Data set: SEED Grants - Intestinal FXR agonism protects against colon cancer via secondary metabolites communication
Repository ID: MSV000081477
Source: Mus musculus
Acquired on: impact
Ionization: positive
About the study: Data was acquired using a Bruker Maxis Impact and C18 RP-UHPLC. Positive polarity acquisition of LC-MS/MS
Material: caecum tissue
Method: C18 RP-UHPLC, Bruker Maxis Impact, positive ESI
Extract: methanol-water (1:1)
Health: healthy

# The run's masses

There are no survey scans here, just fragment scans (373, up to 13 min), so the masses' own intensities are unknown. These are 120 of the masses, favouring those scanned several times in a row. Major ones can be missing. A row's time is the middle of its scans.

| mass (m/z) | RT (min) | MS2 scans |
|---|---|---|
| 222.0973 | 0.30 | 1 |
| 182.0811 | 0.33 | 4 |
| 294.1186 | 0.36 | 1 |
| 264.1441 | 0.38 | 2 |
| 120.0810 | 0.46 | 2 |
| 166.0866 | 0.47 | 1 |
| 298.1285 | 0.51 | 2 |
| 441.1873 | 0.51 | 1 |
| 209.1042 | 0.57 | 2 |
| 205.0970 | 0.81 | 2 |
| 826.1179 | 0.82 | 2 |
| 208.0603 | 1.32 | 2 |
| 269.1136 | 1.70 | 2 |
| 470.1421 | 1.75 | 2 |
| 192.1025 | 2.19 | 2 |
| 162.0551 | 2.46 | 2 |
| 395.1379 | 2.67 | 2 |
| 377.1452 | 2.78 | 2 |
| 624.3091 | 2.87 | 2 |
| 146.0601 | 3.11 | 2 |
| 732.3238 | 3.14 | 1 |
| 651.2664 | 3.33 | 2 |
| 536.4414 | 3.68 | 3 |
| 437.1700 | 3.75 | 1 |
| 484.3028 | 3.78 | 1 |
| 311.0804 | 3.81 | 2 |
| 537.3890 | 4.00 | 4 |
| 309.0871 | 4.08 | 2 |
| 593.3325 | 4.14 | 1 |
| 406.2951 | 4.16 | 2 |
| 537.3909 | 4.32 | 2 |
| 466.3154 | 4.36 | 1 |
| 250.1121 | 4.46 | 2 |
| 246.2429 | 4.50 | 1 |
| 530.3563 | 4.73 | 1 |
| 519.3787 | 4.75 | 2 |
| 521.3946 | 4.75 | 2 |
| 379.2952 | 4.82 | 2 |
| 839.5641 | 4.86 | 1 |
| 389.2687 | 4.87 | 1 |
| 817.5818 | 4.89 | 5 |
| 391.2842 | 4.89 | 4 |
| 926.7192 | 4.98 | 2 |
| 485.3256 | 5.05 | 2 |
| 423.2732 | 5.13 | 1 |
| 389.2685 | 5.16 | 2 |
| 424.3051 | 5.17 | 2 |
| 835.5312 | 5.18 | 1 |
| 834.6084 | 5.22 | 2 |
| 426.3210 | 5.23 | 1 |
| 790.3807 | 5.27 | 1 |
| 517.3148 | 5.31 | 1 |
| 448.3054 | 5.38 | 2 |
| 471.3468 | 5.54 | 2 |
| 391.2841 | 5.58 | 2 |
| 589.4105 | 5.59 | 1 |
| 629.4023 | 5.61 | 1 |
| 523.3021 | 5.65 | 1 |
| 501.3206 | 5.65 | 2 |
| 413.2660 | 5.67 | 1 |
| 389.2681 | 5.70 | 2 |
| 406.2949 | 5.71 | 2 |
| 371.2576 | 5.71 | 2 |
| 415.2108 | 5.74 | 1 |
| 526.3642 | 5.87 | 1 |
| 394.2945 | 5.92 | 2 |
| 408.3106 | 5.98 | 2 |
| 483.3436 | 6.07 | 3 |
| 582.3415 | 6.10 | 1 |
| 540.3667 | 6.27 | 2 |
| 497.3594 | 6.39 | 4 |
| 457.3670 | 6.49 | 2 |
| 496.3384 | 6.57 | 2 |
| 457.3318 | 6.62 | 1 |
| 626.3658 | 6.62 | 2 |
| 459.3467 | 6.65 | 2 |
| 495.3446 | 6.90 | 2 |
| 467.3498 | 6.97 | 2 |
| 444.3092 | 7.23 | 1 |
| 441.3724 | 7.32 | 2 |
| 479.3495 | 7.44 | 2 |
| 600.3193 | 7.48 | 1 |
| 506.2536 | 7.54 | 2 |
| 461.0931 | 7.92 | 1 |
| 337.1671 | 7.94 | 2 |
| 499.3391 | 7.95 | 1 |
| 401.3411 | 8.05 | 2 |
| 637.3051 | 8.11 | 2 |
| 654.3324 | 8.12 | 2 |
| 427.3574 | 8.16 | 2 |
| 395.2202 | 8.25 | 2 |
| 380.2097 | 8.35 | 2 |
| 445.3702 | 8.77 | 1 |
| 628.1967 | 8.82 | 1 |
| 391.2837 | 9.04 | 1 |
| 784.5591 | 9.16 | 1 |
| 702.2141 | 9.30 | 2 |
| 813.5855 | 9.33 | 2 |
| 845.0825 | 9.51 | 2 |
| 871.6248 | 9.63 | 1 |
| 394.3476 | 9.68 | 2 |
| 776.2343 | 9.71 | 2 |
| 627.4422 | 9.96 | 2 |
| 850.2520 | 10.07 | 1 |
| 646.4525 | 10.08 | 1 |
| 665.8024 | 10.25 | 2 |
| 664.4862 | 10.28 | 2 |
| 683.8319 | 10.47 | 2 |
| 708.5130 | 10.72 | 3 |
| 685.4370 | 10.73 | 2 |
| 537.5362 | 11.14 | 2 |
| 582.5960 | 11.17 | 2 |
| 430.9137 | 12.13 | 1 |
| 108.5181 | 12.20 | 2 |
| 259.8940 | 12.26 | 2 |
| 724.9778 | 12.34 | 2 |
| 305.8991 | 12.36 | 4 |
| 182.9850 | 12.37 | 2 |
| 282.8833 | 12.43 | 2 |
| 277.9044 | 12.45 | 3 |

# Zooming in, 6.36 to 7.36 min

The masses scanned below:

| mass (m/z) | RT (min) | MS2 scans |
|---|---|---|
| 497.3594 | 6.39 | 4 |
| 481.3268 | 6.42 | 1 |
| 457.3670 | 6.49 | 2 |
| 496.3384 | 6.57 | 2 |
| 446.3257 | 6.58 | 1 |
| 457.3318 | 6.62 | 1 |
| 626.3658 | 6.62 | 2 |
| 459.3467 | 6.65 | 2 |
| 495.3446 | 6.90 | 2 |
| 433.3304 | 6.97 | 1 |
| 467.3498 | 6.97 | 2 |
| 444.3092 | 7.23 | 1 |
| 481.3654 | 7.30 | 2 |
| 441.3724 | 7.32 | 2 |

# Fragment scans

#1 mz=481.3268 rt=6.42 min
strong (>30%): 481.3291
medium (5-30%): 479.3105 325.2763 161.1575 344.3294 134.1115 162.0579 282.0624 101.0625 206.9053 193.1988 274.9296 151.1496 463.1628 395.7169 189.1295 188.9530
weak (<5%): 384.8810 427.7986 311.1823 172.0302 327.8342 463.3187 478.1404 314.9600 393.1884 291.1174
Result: Best ion formula, uncertain: C29H46NaO4+. Another ion of the same compound would help confirm this.

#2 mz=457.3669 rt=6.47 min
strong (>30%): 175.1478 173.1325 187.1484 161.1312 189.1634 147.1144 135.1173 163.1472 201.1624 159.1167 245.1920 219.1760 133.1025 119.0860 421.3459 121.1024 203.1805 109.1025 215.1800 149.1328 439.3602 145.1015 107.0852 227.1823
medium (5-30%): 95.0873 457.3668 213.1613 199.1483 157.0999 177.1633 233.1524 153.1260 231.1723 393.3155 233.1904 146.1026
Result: C30H49O3+; most likely C30H48O3 as [M+H]+. No structure assigned.
Annotated peaks: m/z 107.0852 C8H11+; m/z 119.0860 C9H11+; m/z 135.1173 C10H15+; m/z 145.1015 C11H13+; m/z 149.1328 C11H17+; m/z 159.1167 C12H15+; m/z 163.1472 C12H19+; m/z 173.1325 C13H17+; m/z 175.1478 C13H19+; m/z 177.1633 C13H21+; m/z 187.1484 C14H19+; m/z 189.1634 C14H21+; m/z 199.1483 C15H19+; m/z 215.1800 C16H23+; m/z 233.1904 C16H25O+; m/z 393.3155 C28H41O+; m/z 421.3459 C30H45O+ loss of 2 H2O; m/z 457.3668 C30H49O3+ precursor

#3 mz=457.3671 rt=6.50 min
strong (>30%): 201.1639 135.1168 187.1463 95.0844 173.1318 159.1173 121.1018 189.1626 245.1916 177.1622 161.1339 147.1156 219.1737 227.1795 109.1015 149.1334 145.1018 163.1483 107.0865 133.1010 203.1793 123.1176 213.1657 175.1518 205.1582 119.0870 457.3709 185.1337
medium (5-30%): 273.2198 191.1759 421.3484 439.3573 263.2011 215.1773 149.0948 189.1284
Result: C30H49O3+; most likely C30H48O3 as [M+H]+. No structure assigned. Likely class: Prenol lipids.
Annotated peaks: m/z 109.1015 C8H13+; m/z 121.1018 C9H13+; m/z 123.1176 C9H15+; m/z 133.1010 C10H13+; m/z 135.1168 C10H15+; m/z 145.1018 C11H13+; m/z 149.1334 C11H17+; m/z 159.1173 C12H15+; m/z 163.1483 C12H19+; m/z 173.1318 C13H17+; m/z 189.1284 C13H17O+; m/z 201.1639 C15H21+; m/z 203.1793 C15H23+; m/z 205.1582 C14H21O+; m/z 219.1737 C15H23O+; m/z 227.1795 C17H23+; m/z 263.2011 C17H27O2+ loss of C13H22O; m/z 421.3484 C30H45O+ loss of 2 H2O; m/z 439.3573 C30H47O2+ loss of H2O; m/z 457.3709 C30H49O3+ precursor

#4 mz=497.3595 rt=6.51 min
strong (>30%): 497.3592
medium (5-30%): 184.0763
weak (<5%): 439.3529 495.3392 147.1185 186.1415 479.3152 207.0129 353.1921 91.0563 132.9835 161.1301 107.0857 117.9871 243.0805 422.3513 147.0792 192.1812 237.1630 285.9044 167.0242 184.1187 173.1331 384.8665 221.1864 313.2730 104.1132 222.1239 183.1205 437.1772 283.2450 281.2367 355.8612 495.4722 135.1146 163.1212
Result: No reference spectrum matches. Formula: undetermined. Small ions: 173.1331 C13H17+, 107.0857 C8H11+.

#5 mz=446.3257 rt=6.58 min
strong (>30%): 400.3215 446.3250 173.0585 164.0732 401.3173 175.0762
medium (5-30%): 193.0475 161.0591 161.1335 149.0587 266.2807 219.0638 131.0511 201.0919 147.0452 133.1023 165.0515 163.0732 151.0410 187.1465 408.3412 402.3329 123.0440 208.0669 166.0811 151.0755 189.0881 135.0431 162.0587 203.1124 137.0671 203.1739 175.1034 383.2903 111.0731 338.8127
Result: The ion is C27H44NO4+. This scan alone may not settle the call.

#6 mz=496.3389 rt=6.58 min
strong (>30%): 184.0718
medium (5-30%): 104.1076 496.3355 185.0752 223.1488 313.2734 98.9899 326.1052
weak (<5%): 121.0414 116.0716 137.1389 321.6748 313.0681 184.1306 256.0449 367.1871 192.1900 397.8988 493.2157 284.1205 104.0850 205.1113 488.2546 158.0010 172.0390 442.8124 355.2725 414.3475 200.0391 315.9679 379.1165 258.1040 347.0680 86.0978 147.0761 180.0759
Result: [M+H]+ of LPC 16:0, C24H50NO7P (rule-based lipid annotation).
Annotated peaks: m/z 104.1076 C5H14NO+; m/z 223.1488 C17H19+; m/z 313.2734 C19H37O3+ loss of C5H14NO4P; m/z 496.3355 C24H51NO7P+ precursor

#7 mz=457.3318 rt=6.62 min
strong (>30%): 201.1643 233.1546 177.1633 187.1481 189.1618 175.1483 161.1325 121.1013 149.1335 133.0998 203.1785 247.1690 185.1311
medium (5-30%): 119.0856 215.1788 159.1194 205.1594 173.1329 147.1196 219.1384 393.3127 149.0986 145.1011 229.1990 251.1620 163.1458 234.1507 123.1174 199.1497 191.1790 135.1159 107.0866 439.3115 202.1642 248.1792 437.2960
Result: C29H45O4+; most likely C29H44O4 as [M+H]+. No structure assigned.
Possible structures for C29H44O4 [M+H]+ (probability): 30-Norhederagenin, C=C1CCC2(C(=O)O)CCC3(C)C(=CCC4C5(C)CCC(O)C(C)(CO)C5CCC43C)C2C1: 0.13; CC1CCCC2(C(=O)O)CCC3(C)C(=CCC4C5(C)CC(O)C(=O)C(C)(C)C5CCC43C)C12: 0.04; other: 0.83
Annotated peaks: m/z 119.0856 C9H11+; m/z 121.1013 C9H13+; m/z 123.1174 C9H15+; m/z 135.1159 C10H15+; m/z 145.1011 C11H13+; m/z 161.1325 C12H17+; m/z 173.1329 C13H17+; m/z 175.1483 C13H19+; m/z 177.1633 C13H21+; m/z 187.1481 C14H19+; m/z 191.1790 C14H23+; m/z 201.1643 C15H21+; m/z 203.1785 C15H23+; m/z 205.1594 C14H21O+; m/z 215.1788 C16H23+; m/z 219.1384 C14H19O2+; m/z 233.1546 C15H21O2+; m/z 247.1690 C16H23O2+

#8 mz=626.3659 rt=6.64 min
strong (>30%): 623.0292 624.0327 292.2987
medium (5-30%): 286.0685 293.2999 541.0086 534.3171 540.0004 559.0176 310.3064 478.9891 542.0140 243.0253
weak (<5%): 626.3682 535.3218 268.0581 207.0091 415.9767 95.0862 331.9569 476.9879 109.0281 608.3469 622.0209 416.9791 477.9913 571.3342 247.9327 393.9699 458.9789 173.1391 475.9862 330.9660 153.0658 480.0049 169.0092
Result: Best ion formula, uncertain: C29H57NO11P+. Another ion of the same compound would help confirm this. Some main peaks are unassigned, so the spectrum may be mixed.

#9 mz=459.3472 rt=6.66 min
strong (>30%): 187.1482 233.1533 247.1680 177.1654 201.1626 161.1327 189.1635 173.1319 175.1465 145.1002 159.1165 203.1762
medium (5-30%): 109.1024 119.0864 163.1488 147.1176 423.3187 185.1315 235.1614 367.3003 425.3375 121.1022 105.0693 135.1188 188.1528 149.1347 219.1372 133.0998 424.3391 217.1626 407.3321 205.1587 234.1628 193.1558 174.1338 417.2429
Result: C29H47O4+; most likely C29H46O4 as [M+H]+. No structure assigned.
Annotated peaks: m/z 105.0693 C8H9+; m/z 119.0864 C9H11+; m/z 145.1002 C11H13+; m/z 147.1176 C11H15+; m/z 159.1165 C12H15+; m/z 161.1327 C12H17+; m/z 163.1488 C12H19+; m/z 173.1319 C13H17+; m/z 185.1315 C14H17+; m/z 187.1482 C14H19+; m/z 189.1635 C14H21+; m/z 205.1587 C14H21O+; m/z 219.1372 C14H19O2+; m/z 233.1533 C15H21O2+; m/z 247.1680 C16H23O2+; m/z 367.3003 C26H39O+ loss of C3H8O3

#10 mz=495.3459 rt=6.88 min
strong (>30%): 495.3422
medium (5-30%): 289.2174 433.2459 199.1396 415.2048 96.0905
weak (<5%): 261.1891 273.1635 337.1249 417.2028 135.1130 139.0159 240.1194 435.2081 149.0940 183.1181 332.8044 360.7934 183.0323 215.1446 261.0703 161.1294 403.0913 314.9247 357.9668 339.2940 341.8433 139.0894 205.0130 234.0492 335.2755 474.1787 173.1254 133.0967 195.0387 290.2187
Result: Best ion formula, uncertain: C30H48NaO4+. This scan alone may not settle the call.

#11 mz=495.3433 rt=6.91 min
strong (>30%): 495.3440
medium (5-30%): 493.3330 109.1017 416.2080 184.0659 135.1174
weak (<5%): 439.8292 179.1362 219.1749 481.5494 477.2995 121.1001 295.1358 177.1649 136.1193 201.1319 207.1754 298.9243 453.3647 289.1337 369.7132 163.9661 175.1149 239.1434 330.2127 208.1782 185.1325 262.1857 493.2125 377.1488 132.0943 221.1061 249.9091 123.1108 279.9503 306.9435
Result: Best ion formula, uncertain: C30H48NaO4+. This scan alone may not settle the call.

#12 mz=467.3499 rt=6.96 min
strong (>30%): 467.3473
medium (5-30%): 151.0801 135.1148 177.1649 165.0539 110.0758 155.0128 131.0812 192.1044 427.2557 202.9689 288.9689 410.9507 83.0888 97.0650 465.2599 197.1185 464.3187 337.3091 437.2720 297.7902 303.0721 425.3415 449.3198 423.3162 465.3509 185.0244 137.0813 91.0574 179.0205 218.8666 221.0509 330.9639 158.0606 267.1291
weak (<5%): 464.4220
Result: Best ion formula, uncertain: C29H48NaO3+. Another ion of the same compound would help confirm this.

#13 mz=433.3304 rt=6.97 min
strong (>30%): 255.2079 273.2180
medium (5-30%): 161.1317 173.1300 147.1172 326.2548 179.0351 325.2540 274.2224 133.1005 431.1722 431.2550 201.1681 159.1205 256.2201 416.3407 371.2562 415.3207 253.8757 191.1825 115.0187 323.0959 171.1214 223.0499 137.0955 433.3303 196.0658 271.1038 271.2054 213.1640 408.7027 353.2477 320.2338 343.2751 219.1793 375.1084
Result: The ion is C27H45O4+. Some main peaks are unassigned, so the spectrum may be mixed.

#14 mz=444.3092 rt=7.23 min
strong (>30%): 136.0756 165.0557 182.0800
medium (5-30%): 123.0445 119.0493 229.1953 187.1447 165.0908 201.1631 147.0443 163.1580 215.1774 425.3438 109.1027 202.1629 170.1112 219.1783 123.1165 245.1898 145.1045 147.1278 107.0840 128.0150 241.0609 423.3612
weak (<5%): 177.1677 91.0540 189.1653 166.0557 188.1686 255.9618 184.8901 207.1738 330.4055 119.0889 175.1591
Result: Tentatively the lipid FA 18:2 amide of tyrosine (C27H41NO4, [M+H]+). This scan alone may not settle the call.
Annotated peaks: m/z 91.0540 C7H7+; m/z 119.0493 C8H7O+; m/z 123.0445 C7H7O2+; m/z 123.1165 C9H15+; m/z 136.0756 C8H10NO+; m/z 147.0443 C9H7O2+; m/z 165.0908 C10H13O2+; m/z 201.1631 C15H21+; m/z 207.1738 C14H23O+; m/z 229.1953 C17H25+; m/z 245.1898 C17H25O+ loss of C10H17NO3

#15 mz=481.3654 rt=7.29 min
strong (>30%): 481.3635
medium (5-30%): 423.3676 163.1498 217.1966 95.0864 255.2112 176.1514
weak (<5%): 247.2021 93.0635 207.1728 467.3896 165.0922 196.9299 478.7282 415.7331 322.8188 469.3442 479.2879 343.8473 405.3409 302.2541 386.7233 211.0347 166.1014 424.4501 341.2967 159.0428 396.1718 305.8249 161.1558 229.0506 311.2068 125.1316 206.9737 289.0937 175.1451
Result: The ion is C30H50NaO3+. This scan alone may not settle the call.

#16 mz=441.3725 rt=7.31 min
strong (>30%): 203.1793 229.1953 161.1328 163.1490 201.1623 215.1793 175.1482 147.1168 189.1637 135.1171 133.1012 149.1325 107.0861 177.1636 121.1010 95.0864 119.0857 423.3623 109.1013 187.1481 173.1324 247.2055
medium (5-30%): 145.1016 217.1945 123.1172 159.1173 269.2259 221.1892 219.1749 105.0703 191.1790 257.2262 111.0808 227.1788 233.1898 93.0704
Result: Level 2: Soyaspongenol C | C30H48O2 | [M+H]+ | CC1(C)C=CC2(C)CCC3(C)C(=CCC4C5(C)CCC(O)C(C)(CO)C5CCC43C)C2C1.
Annotated peaks: m/z 93.0704 C7H9+; m/z 95.0864 C7H11+; m/z 105.0703 C8H9+; m/z 107.0861 C8H11+; m/z 109.1013 C8H13+; m/z 111.0808 C7H11O+; m/z 119.0857 C9H11+; m/z 121.1010 C9H13+; m/z 123.1172 C9H15+; m/z 133.1012 C10H13+; m/z 135.1171 C10H15+; m/z 145.1016 C11H13+; m/z 147.1168 C11H15+; m/z 149.1325 C11H17+; m/z 159.1173 C12H15+; m/z 161.1328 C12H17+; m/z 163.1490 C12H19+; m/z 173.1324 C13H17+; m/z 175.1482 C13H19+; m/z 177.1636 C13H21+; m/z 187.1481 C14H19+; m/z 189.1637 C14H21+; m/z 191.1790 C14H23+; m/z 203.1793 C15H23+; m/z 215.1793 C16H23+; m/z 217.1945 C16H25+; m/z 219.1749 C15H23O+; m/z 221.1892 C15H25O+; m/z 227.1788 C17H23+; m/z 229.1953 C17H25+; m/z 233.1898 C16H25O+; m/z 247.2055 C17H27O+ loss of C13H22O; m/z 257.2262 C19H29+ loss of C11H20O2; m/z 269.2259 C20H29+ loss of C10H20O2; m/z 423.3623 C30H47O+ loss of H2O

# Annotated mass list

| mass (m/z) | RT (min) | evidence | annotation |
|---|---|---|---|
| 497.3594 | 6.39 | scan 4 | unassigned |
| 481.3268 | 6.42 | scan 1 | tentatively C29H46NaO4+ |
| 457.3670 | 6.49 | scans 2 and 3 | probably C30H48O3 [M+H]+ |
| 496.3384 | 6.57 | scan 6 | LPC 16:0, C24H50NO7P [M+H]+ |
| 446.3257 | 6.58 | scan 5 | probably C27H44NO4+ |
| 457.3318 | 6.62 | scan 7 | probably C29H44O4 [M+H]+ |
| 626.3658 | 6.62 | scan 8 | tentatively C29H57NO11P+ (the spectrum may be mixed) |
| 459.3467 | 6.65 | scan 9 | probably C29H46O4 [M+H]+ |
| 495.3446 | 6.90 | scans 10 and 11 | tentatively C30H48NaO4+ |
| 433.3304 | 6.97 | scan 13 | probably C27H45O4+ (the spectrum may be mixed) |
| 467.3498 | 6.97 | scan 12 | tentatively C29H48NaO3+ |
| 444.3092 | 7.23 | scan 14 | tentatively FA 18:2 amide of tyrosine, C27H41NO4 [M+H]+ |
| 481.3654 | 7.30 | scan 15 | probably C30H50NaO3+ |
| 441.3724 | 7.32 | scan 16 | putatively Soyaspongenol C, C30H48O2 [M+H]+ |